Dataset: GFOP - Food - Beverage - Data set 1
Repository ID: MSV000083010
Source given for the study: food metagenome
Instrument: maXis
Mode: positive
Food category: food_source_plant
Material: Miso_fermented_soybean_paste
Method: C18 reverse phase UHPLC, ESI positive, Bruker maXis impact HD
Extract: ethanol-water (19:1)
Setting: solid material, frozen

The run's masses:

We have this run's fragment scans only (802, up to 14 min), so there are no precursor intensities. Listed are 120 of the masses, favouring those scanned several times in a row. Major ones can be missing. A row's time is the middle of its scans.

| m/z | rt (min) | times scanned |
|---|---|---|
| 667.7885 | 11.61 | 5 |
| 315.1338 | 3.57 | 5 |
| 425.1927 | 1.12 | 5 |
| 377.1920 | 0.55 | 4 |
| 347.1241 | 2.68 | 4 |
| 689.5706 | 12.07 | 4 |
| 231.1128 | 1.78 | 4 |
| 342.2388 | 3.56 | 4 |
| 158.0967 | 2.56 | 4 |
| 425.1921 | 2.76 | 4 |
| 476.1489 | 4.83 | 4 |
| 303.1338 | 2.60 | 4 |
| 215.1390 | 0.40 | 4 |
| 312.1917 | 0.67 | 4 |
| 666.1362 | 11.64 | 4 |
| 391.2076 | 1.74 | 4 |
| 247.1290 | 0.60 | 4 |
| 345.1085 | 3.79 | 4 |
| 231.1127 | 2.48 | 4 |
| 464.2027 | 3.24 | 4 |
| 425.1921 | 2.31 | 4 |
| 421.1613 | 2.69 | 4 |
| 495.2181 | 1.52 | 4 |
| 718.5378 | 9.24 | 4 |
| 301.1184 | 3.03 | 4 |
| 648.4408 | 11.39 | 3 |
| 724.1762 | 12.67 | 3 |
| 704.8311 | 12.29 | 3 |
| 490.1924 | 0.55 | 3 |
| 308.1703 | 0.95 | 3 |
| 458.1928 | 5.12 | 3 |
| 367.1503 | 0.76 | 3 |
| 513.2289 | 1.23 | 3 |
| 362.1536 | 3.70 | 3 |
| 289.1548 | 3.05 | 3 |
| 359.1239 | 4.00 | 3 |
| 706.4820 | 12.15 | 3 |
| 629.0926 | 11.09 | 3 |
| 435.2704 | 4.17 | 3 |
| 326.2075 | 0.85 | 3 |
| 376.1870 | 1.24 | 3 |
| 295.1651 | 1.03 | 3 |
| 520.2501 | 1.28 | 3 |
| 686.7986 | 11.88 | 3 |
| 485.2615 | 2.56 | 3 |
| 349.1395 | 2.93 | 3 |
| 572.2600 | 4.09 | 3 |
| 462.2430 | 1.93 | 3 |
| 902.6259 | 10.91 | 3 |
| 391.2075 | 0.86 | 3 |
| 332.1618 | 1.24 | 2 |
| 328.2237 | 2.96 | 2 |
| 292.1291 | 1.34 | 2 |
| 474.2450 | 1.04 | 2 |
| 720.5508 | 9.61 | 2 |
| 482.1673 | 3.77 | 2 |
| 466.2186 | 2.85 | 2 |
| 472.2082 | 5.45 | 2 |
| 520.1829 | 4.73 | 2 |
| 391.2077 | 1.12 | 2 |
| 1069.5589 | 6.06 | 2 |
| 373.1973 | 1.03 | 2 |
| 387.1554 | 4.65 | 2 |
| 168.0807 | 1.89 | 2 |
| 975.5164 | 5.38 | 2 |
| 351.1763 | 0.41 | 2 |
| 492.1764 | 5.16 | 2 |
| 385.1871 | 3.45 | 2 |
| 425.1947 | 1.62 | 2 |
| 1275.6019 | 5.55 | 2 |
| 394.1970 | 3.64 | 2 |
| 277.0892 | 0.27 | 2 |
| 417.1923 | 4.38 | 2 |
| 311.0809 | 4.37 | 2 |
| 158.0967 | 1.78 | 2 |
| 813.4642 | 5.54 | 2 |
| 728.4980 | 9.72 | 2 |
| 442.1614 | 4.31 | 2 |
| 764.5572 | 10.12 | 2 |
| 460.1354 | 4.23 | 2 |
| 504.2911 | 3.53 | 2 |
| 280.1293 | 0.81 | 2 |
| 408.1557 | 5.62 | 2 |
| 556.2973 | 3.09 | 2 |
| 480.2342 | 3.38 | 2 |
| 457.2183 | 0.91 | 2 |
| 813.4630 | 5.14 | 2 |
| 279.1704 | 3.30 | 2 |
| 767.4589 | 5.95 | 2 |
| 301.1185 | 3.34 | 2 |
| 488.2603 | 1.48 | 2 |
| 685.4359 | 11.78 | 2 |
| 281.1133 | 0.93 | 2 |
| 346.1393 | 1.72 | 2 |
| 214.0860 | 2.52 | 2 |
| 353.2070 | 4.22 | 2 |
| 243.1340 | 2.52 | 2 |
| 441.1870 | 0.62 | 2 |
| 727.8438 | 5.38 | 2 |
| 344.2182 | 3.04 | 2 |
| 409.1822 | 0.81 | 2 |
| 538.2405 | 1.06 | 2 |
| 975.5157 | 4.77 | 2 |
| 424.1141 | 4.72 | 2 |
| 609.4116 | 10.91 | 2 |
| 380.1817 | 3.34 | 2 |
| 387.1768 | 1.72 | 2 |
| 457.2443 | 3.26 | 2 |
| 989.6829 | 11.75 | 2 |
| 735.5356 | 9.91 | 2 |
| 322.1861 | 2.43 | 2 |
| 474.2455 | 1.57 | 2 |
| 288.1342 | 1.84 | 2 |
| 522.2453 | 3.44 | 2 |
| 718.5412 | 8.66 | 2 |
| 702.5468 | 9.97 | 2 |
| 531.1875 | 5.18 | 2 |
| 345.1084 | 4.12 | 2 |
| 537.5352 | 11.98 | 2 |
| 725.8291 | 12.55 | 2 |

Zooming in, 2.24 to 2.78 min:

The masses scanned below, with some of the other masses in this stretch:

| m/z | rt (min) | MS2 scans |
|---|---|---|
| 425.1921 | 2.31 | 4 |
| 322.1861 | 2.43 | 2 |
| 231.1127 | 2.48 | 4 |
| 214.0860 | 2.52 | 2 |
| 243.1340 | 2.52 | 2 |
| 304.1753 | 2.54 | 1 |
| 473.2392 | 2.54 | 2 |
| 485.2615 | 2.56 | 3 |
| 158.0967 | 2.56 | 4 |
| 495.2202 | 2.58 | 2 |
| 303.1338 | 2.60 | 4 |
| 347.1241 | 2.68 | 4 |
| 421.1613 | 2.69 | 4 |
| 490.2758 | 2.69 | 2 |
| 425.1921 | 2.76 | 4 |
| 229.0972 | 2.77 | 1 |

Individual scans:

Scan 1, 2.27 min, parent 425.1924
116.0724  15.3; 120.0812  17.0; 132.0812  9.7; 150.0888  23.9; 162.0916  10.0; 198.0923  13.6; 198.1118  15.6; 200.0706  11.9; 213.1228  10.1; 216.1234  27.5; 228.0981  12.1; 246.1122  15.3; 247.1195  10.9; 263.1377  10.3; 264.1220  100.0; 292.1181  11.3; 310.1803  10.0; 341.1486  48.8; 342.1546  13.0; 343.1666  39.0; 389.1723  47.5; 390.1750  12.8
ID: C20H29N2O8+; most likely C20H28N2O8 as [M+H]+. No structure assigned. Likely class: Carboxylic acids and derivatives.
Structure candidates for C20H28N2O8 [M+H]+, most likely first: 9% O=C(CNC(Cc1ccccc1)C(=O)N1CCCC1C(=O)O)C(O)C(O)C(O)CO (in silico); 6% O=C(O)C1CCCN1C(=O)C(Cc1ccccc1)NCC1(O)OC(CO)C(O)C1O (in silico); 85% not listed
Peaks: 120.0812 = C8H10N+; 132.0812 = C9H10N+; 162.0916 = C10H12NO+; 198.0923 = C13H12NO+; 198.1118 = C10H16NO3+; 200.0706 = C12H10NO2+; 213.1228 = C10H17N2O3+; 216.1234 = C10H18NO4+; 246.1122 = C14H16NO3+; 247.1195 = C14H17NO3+•; 292.1181 = C15H18NO5+; 341.1486 = C19H21N2O4+; 343.1666 = C19H23N2O4+; 389.1723 = C20H25N2O6+

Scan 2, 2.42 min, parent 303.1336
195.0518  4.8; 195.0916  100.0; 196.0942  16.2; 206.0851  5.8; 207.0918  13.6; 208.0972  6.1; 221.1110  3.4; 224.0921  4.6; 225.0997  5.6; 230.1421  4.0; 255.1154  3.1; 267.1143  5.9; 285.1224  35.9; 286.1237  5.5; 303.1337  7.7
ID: [M+H]+ of C16H18N2O4; best candidate, uncertain: Aspergillspin B, OCC(O)C(O)CC(O)c1nccc2c1[nH]c1ccccc12. Likely class: Harmala alkaloids.
Structure candidates for C16H18N2O4 [M+H]+, most likely first: 62% Aspergillspin B, OCC(O)C(O)CC(O)c1nccc2c1[nH]c1ccccc12; 38% not listed
Peaks: 195.0916 = C13H11N2+; 207.0918 = C14H11N2+; 224.0921 = C11H14NO4+; 267.1143 = C16H15N2O2+; 303.1337 = precursor

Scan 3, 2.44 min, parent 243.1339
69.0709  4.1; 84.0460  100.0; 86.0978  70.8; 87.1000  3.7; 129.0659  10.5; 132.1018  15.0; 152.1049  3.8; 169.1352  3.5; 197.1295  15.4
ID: Ion formula probably C11H19N2O4+. The call may need more than this one scan.

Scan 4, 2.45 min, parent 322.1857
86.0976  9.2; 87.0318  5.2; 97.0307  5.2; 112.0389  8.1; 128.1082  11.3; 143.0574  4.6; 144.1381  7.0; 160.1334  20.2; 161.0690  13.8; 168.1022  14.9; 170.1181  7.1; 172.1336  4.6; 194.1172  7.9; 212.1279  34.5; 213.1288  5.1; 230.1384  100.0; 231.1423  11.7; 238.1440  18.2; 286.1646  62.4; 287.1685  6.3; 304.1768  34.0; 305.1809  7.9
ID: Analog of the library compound (CC(C)(C)C(N)C(=O)OCC(=O)C(O)C(O)C(O)CO); mass difference +28.0313, +C2H4. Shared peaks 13, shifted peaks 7. So [M+H]+ of C14H27NO7. The formula is firmer than the structure.
Peaks: 144.1381 = C8H18NO+; 160.1334 = C8H18NO2+; 168.1022 = C9H14NO2+; 170.1181 = C9H16NO2+; 172.1336 = C9H18NO2+; 212.1279 = C11H18NO3+; 230.1384 = C11H20NO4+; 238.1440 = C13H20NO3+; 286.1646 = C14H24NO5+; 304.1768 = C14H26NO6+

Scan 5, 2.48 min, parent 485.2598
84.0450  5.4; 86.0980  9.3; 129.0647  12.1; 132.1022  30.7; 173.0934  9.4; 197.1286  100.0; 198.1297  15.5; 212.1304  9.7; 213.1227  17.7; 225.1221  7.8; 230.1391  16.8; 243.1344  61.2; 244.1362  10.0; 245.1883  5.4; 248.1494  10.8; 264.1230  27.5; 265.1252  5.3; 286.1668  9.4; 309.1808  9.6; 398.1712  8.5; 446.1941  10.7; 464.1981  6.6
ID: Ion formula probably C22H37N4O8+.
Peaks: 84.0450 = C4H6NO+; 132.1022 = C6H14NO2+; 197.1286 = C10H17N2O2+; 213.1227 = C10H17N2O3+; 230.1391 = C11H20NO4+; 243.1344 = C11H19N2O4+; 248.1494 = C11H22NO5+; 264.1230 = C14H18NO4+; 309.1808 = C16H25N2O4+

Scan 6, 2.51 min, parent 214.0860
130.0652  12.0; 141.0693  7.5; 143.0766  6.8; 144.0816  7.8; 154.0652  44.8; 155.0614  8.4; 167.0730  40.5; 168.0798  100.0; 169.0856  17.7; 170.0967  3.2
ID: Composition C13H12NO2+; not identified further. This ion alone may not settle the call.

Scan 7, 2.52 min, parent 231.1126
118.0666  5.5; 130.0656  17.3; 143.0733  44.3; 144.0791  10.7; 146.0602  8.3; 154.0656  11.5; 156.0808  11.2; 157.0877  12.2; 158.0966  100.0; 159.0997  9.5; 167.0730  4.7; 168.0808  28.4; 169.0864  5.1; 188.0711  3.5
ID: Level 2: Tetrahydroharman-3-carboxylic acid | C13H14N2O2 | [M+H]+ | CC1NC(C(=O)O)Cc2c1[nH]c1ccccc21. Class: Alkaloids and derivatives > Harmala alkaloids.
Peaks: 130.0656 = C9H8N+ indolylmethyl (quinolinium); 143.0733 = C10H9N+•; 146.0602 = C9H8NO+; 154.0656 = C11H8N+; 156.0808 = C11H10N+; 158.0966 = C11H12N+; 168.0808 = C12H10N+; 188.0711 = C11H10NO2+

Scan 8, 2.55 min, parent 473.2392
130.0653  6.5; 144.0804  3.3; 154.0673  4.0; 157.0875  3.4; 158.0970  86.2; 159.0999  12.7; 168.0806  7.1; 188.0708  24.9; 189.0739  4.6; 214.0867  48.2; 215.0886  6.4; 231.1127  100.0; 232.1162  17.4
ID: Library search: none. Formula: undetermined. Low-mass fragments fit 158.0970 C11H12N+, 130.0653 C9H8N+.

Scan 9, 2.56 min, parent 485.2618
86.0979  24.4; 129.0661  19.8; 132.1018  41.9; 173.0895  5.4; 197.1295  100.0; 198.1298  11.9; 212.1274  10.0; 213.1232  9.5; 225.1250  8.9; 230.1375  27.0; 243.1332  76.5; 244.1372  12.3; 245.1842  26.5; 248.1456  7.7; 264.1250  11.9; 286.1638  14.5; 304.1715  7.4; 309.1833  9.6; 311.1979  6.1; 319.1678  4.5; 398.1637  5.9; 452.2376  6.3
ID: Ion formula probably C22H37N4O8+.
Peaks: 129.0661 = C5H9N2O2+; 132.1018 = C6H14NO2+; 197.1295 = C10H17N2O2+; 213.1232 = C10H17N2O3+; 243.1332 = C11H19N2O4+; 264.1250 = C17H16N2O+•; 286.1638 = C12H22N4O4+•; 304.1715 = C21H22NO+; 311.1979 = C16H27N2O4+

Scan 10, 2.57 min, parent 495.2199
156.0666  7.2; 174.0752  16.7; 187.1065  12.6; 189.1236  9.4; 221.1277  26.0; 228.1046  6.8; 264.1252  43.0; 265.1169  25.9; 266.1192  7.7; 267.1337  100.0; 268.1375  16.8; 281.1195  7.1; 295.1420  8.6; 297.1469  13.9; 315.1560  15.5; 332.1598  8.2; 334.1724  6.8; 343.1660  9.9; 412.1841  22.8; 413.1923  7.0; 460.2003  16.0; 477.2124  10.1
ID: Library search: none. Formula: undetermined. Losses from the precursor: C6H12O6 to 315.1560.

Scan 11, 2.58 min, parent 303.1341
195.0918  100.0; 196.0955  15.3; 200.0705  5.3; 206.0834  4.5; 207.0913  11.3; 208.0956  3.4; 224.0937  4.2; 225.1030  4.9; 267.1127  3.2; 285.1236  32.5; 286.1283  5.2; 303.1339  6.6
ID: [M+H]+ of C16H18N2O4; best candidate, uncertain: Aspergillspin B, OCC(O)C(O)CC(O)c1nccc2c1[nH]c1ccccc12. Likely class: Harmala alkaloids.
Structure candidates for C16H18N2O4 [M+H]+, most likely first: 63% Aspergillspin B, OCC(O)C(O)CC(O)c1nccc2c1[nH]c1ccccc12; 37% not listed
Peaks: 195.0918 = C13H11N2+; 200.0705 = C12H10NO2+; 207.0913 = C14H11N2+; 225.1030 = C14H13N2O+; 285.1236 = C16H17N2O3+; 303.1339 = precursor

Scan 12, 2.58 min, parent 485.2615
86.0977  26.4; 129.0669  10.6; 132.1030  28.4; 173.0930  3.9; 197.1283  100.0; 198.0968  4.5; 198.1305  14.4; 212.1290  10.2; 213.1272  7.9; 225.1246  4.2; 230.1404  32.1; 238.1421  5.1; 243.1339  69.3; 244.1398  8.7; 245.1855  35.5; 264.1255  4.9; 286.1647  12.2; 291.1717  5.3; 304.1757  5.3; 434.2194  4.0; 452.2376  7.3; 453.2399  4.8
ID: Ion formula probably C22H37N4O8+.
Peaks: 129.0669 = C5H9N2O2+; 132.1030 = C6H14NO2+; 197.1283 = C10H17N2O2+; 198.0968 = C6H16NO6+; 212.1290 = C11H18NO3+; 213.1272 = C15H17O+; 225.1246 = C11H17N2O3+; 243.1339 = C11H19N2O4+; 245.1855 = C12H25N2O3+; 286.1647 = C14H24NO5+; 291.1717 = C16H23N2O3+; 304.1757 = C14H26NO6+

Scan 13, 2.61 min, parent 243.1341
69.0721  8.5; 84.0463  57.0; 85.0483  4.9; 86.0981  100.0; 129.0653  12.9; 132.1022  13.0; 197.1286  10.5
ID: Ion formula probably C11H19N2O4+. The call may need more than this one scan. Some main peaks are unassigned, so the spectrum may be mixed.

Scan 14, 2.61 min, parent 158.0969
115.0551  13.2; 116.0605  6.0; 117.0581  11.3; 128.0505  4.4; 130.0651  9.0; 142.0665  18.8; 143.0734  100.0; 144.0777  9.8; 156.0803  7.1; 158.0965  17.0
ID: C11H12N+; most likely C11H11N as [M+H]+. No structure assigned.
Peaks: 115.0551 = C9H7+; 117.0581 = C8H7N+•; 128.0505 = C9H6N+; 130.0651 = C9H8N+; 143.0734 = C10H9N+•; 158.0965 = precursor

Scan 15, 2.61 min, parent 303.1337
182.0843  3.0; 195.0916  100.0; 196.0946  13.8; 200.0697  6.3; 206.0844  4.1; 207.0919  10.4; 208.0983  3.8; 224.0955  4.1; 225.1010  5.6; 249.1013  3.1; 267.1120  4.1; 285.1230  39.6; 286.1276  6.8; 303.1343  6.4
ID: [M+H]+ of C16H18N2O4; best candidate, uncertain: Aspergillspin B, OCC(O)C(O)CC(O)c1nccc2c1[nH]c1ccccc12. Likely class: Harmala alkaloids.
Structure candidates for C16H18N2O4 [M+H]+, most likely first: 63% Aspergillspin B, OCC(O)C(O)CC(O)c1nccc2c1[nH]c1ccccc12; 37% not listed
Peaks: 195.0916 = C13H11N2+; 207.0919 = C14H11N2+; 267.1120 = C16H15N2O2+; 285.1230 = C16H17N2O3+; 303.1343 = precursor

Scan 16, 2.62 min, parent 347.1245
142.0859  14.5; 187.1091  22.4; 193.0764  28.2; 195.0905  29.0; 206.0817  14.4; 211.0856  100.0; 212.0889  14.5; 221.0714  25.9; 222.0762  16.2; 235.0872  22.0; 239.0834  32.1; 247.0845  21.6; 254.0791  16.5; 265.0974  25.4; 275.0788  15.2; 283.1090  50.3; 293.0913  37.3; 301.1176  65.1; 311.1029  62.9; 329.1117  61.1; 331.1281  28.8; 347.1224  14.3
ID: C17H19N2O6+; most likely C17H18N2O6 as [M+H]+. No structure assigned.
Structure candidates for C17H18N2O6 [M+H]+, most likely first: 14% O=C(O)c1cc2c([nH]c3ccccc32)c(C(O)CC(O)C(O)CO)n1 (in silico); 86% not listed
Peaks: 142.0859 = C7H12NO2+; 193.0764 = C13H9N2+; 206.0817 = C11H12NO3+; 221.0714 = C14H9N2O+; 222.0762 = C11H12NO4+; 235.0872 = C15H11N2O+; 247.0845 = C13H13NO4+•; 254.0791 = C12H14O6+•; 265.0974 = C16H13N2O2+; 275.0788 = C14H13NO5+•; 283.1090 = C16H15N2O3+; 293.0913 = C17H13N2O3+; 301.1176 = C16H17N2O4+; 311.1029 = C17H15N2O4+; 347.1224 = precursor

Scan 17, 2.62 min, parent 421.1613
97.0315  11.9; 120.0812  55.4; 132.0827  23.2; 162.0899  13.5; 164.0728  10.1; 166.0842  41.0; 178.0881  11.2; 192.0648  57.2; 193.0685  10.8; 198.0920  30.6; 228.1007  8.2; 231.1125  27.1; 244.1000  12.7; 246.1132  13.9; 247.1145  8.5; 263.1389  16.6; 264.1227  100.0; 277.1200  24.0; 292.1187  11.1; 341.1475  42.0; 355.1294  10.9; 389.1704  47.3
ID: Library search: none. Formula: undetermined. Losses from the precursor: C5H7NO3 to 292.1187. Low-mass fragments fit 120.0812 C8H10N+.

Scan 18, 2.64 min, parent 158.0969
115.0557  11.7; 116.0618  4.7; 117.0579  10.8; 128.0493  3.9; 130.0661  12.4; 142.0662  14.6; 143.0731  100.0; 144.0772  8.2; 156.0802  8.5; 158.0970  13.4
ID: C11H12N+; most likely C11H11N as [M+H]+. No structure assigned.
Peaks: 117.0579 = C8H7N+•; 130.0661 = C9H8N+; 142.0662 = C10H8N+; 143.0731 = C10H9N+•; 158.0970 = precursor

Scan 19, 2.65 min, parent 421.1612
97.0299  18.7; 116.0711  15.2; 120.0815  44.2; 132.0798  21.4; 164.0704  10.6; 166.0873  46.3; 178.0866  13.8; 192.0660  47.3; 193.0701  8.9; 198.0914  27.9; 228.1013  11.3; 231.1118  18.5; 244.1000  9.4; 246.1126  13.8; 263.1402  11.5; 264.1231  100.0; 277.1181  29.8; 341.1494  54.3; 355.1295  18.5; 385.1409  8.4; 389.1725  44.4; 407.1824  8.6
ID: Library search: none. Ranked ion formulas (unconfirmed): C20H25N2O8+, score 0.40. Low-mass fragments fit 166.0873 C9H12NO2+, 120.0815 C8H10N+, 116.0711 C5H10NO2+.

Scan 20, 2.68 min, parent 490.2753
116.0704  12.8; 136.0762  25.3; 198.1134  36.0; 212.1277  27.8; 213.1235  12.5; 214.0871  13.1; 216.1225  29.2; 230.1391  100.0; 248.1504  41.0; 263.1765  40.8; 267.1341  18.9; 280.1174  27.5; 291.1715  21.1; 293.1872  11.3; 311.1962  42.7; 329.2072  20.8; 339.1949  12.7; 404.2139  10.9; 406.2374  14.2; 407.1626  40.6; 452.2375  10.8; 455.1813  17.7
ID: C22H40N3O9+; most likely C22H39N3O9 as [M+H]+. No structure assigned. Likely class: Carboxylic acids and derivatives.
Structure candidates for C22H39N3O9 [M+H]+, most likely first: 10% CC(C)CC(NCC(=O)C(O)C(O)C(O)CO)C(=O)NC(C(=O)N1CCCC1C(=O)O)C(C)C (in silico); 5% CCC(C)C(NCC(=O)C(O)C(O)C(O)CO)C(=O)NC(C(=O)N1CCCC1C(=O)O)C(C)C (in silico); 85% not listed
Peaks: 116.0704 = C5H10NO2+; 136.0762 = C8H10NO+; 198.1134 = C10H16NO3+; 212.1277 = C11H18NO3+; 213.1235 = C10H17N2O3+; 214.0871 = C13H12NO2+; 216.1225 = C10H18NO4+; 230.1391 = C11H20NO4+; 248.1504 = C11H22NO5+; 263.1765 = C15H23N2O2+; 267.1341 = C13H19N2O4+; 293.1872 = C16H25N2O3+; 311.1962 = C16H27N2O4+; 329.2072 = C16H29N2O5+; 339.1949 = C20H25N3O2+•

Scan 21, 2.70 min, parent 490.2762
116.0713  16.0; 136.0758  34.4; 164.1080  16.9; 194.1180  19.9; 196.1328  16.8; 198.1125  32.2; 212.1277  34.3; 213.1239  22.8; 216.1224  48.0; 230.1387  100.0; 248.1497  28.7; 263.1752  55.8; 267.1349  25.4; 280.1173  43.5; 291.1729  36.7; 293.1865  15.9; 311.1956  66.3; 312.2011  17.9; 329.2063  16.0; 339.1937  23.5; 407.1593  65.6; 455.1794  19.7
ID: C22H40N3O9+; most likely C22H39N3O9 as [M+H]+. No structure assigned. Likely class: Carboxylic acids and derivatives. A better scan would help confirm this.
Structure candidates for C22H39N3O9 [M+H]+, most likely first: 9% CC(C)CC(NCC(=O)C(O)C(O)C(O)CO)C(=O)NC(C(=O)N1CCCC1C(=O)O)C(C)C (in silico); 4% CCC(C)C(NCC(=O)C(O)C(O)C(O)CO)C(=O)NC(C(=O)N1CCCC1C(=O)O)C(C)C (in silico); 87% not listed
Peaks: 116.0713 = C5H10NO2+; 136.0758 = C8H10NO+; 164.1080 = C10H14NO+; 194.1180 = C11H16NO2+; 196.1328 = C11H18NO2+; 198.1125 = C10H16NO3+; 212.1277 = C11H18NO3+; 213.1239 = C10H17N2O3+; 216.1224 = C10H18NO4+; 230.1387 = C11H20NO4+; 248.1497 = C11H22NO5+; 263.1752 = C15H23N2O2+; 267.1349 = C13H19N2O4+; 293.1865 = C16H25N2O3+; 311.1956 = C16H27N2O4+; 329.2063 = C16H29N2O5+; 339.1937 = C20H25N3O2+•

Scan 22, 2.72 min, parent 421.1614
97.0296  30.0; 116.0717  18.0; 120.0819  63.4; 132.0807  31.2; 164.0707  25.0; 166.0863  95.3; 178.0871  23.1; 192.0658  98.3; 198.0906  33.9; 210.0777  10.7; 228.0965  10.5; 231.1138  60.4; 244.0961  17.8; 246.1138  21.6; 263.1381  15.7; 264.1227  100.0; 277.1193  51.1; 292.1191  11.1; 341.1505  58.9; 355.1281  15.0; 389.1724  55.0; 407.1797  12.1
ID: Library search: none. Formula: undetermined. Losses from the precursor: C5H7NO3 to 292.1191. Low-mass fragments fit 132.0807 C9H10N+.

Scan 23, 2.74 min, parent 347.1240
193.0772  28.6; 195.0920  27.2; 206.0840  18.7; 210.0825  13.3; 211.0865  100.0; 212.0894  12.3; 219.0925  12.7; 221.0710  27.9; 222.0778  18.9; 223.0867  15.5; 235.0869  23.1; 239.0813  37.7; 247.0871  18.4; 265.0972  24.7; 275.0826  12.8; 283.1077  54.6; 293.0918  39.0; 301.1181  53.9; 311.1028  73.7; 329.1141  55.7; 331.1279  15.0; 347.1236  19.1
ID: C17H19N2O6+; most likely C17H18N2O6 as [M+H]+. No structure assigned.
Structure candidates for C17H18N2O6 [M+H]+, most likely first: 14% O=C(O)c1cc2c([nH]c3ccccc32)c(C(O)CC(O)C(O)CO)n1 (in silico); 86% not listed
Peaks: 193.0772 = C13H9N2+; 195.0920 = C13H11N2+; 206.0840 = C14H10N2+•; 211.0865 = C13H11N2O+; 219.0925 = C15H11N2+; 221.0710 = C14H9N2O+; 223.0867 = C14H11N2O+; 235.0869 = C15H11N2O+; 239.0813 = C14H11N2O2+; 247.0871 = C16H11N2O+; 265.0972 = C16H13N2O2+; 275.0826 = C17H11N2O2+; 283.1077 = C16H15N2O3+; 293.0918 = C17H13N2O3+; 301.1181 = C16H17N2O4+; 311.1028 = C17H15N2O4+; 329.1141 = C17H17N2O5+; 347.1236 = precursor

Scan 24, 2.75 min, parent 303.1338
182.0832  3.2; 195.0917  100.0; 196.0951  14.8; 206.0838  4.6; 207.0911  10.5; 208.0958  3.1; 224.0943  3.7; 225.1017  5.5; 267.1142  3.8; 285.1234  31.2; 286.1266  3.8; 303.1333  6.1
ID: [M+H]+ of C16H18N2O4; best candidate, uncertain: Aspergillspin B, OCC(O)C(O)CC(O)c1nccc2c1[nH]c1ccccc12. Likely class: Harmala alkaloids.
Structure candidates for C16H18N2O4 [M+H]+, most likely first: 63% Aspergillspin B, OCC(O)C(O)CC(O)c1nccc2c1[nH]c1ccccc12; 37% not listed
Peaks: 195.0917 = C13H11N2+; 207.0911 = C14H11N2+; 225.1017 = C14H13N2O+; 285.1234 = C16H17N2O3+; 303.1333 = precursor

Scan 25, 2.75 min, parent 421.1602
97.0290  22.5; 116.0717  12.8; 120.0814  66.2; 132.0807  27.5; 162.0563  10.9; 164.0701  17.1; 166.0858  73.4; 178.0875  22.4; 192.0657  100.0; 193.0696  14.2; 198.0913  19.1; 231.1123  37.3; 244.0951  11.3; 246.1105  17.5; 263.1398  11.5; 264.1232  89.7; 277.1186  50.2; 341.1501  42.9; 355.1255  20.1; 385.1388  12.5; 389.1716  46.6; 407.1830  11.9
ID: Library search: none. Ranked ion formulas (unconfirmed): C20H25N2O8+, score 0.64. The first would be C20H24N2O8 as [M+H]+. Under C20H25N2O8+: fragments: 385.1388 C20H21N2O6+, 341.1501 C19H21N2O4+, 277.1186 C14H17N2O4+, 264.1232 C14H18NO4+, 263.1398 C14H19N2O3+, 231.1123 C13H15N2O2+, 198.0913 C13H12NO+, 192.0657 C10H10NO3+, 178.0875 C10H12NO2+, 166.0858 C9H12NO2+, 164.0701 C9H10NO2+, 132.0807 C9H10N+, 120.0814 C8H10N+, 116.0717 C5H10NO2+, 97.0290 C5H5O2+. Losses from the precursor: 2 H2O to 385.1388.

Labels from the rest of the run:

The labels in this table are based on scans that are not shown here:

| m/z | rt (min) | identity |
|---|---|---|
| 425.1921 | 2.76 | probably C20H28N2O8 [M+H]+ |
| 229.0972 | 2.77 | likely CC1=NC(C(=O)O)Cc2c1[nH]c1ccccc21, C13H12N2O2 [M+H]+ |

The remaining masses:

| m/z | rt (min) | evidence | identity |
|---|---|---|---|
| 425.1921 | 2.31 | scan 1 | probably C20H28N2O8 [M+H]+ |
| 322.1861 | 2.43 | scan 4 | probably C14H27NO7 [M+H]+ |
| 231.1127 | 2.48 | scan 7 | putatively Tetrahydroharman-3-carboxylic acid, C13H14N2O2 [M+H]+ |
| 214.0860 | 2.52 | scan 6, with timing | probably [M+H-NH3]+ of the molecule that gives 231.1127 (putatively Tetrahydroharman-3-carboxylic acid) |
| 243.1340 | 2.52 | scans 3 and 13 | tentatively C11H19N2O4+ |
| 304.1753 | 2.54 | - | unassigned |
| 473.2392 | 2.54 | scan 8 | unassigned |
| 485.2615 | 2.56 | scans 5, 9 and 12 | tentatively C22H37N4O8+ |
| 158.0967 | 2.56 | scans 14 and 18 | probably C11H11N [M+H]+ |
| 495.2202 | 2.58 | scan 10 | unassigned |
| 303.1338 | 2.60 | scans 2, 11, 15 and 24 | tentatively Aspergillspin B, C16H18N2O4 [M+H]+ |
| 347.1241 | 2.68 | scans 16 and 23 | probably C17H18N2O6 [M+H]+ |
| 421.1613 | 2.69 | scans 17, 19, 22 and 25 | unassigned |
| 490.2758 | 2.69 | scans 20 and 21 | probably C22H39N3O9 [M+H]+ |

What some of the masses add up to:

- At 2.48 min, 2 masses probably come from one molecule, putatively Tetrahydroharman-3-carboxylic acid (C13H14N2O2): 231.1127 [M+H]+ and 214.0860 [M+H-NH3]+.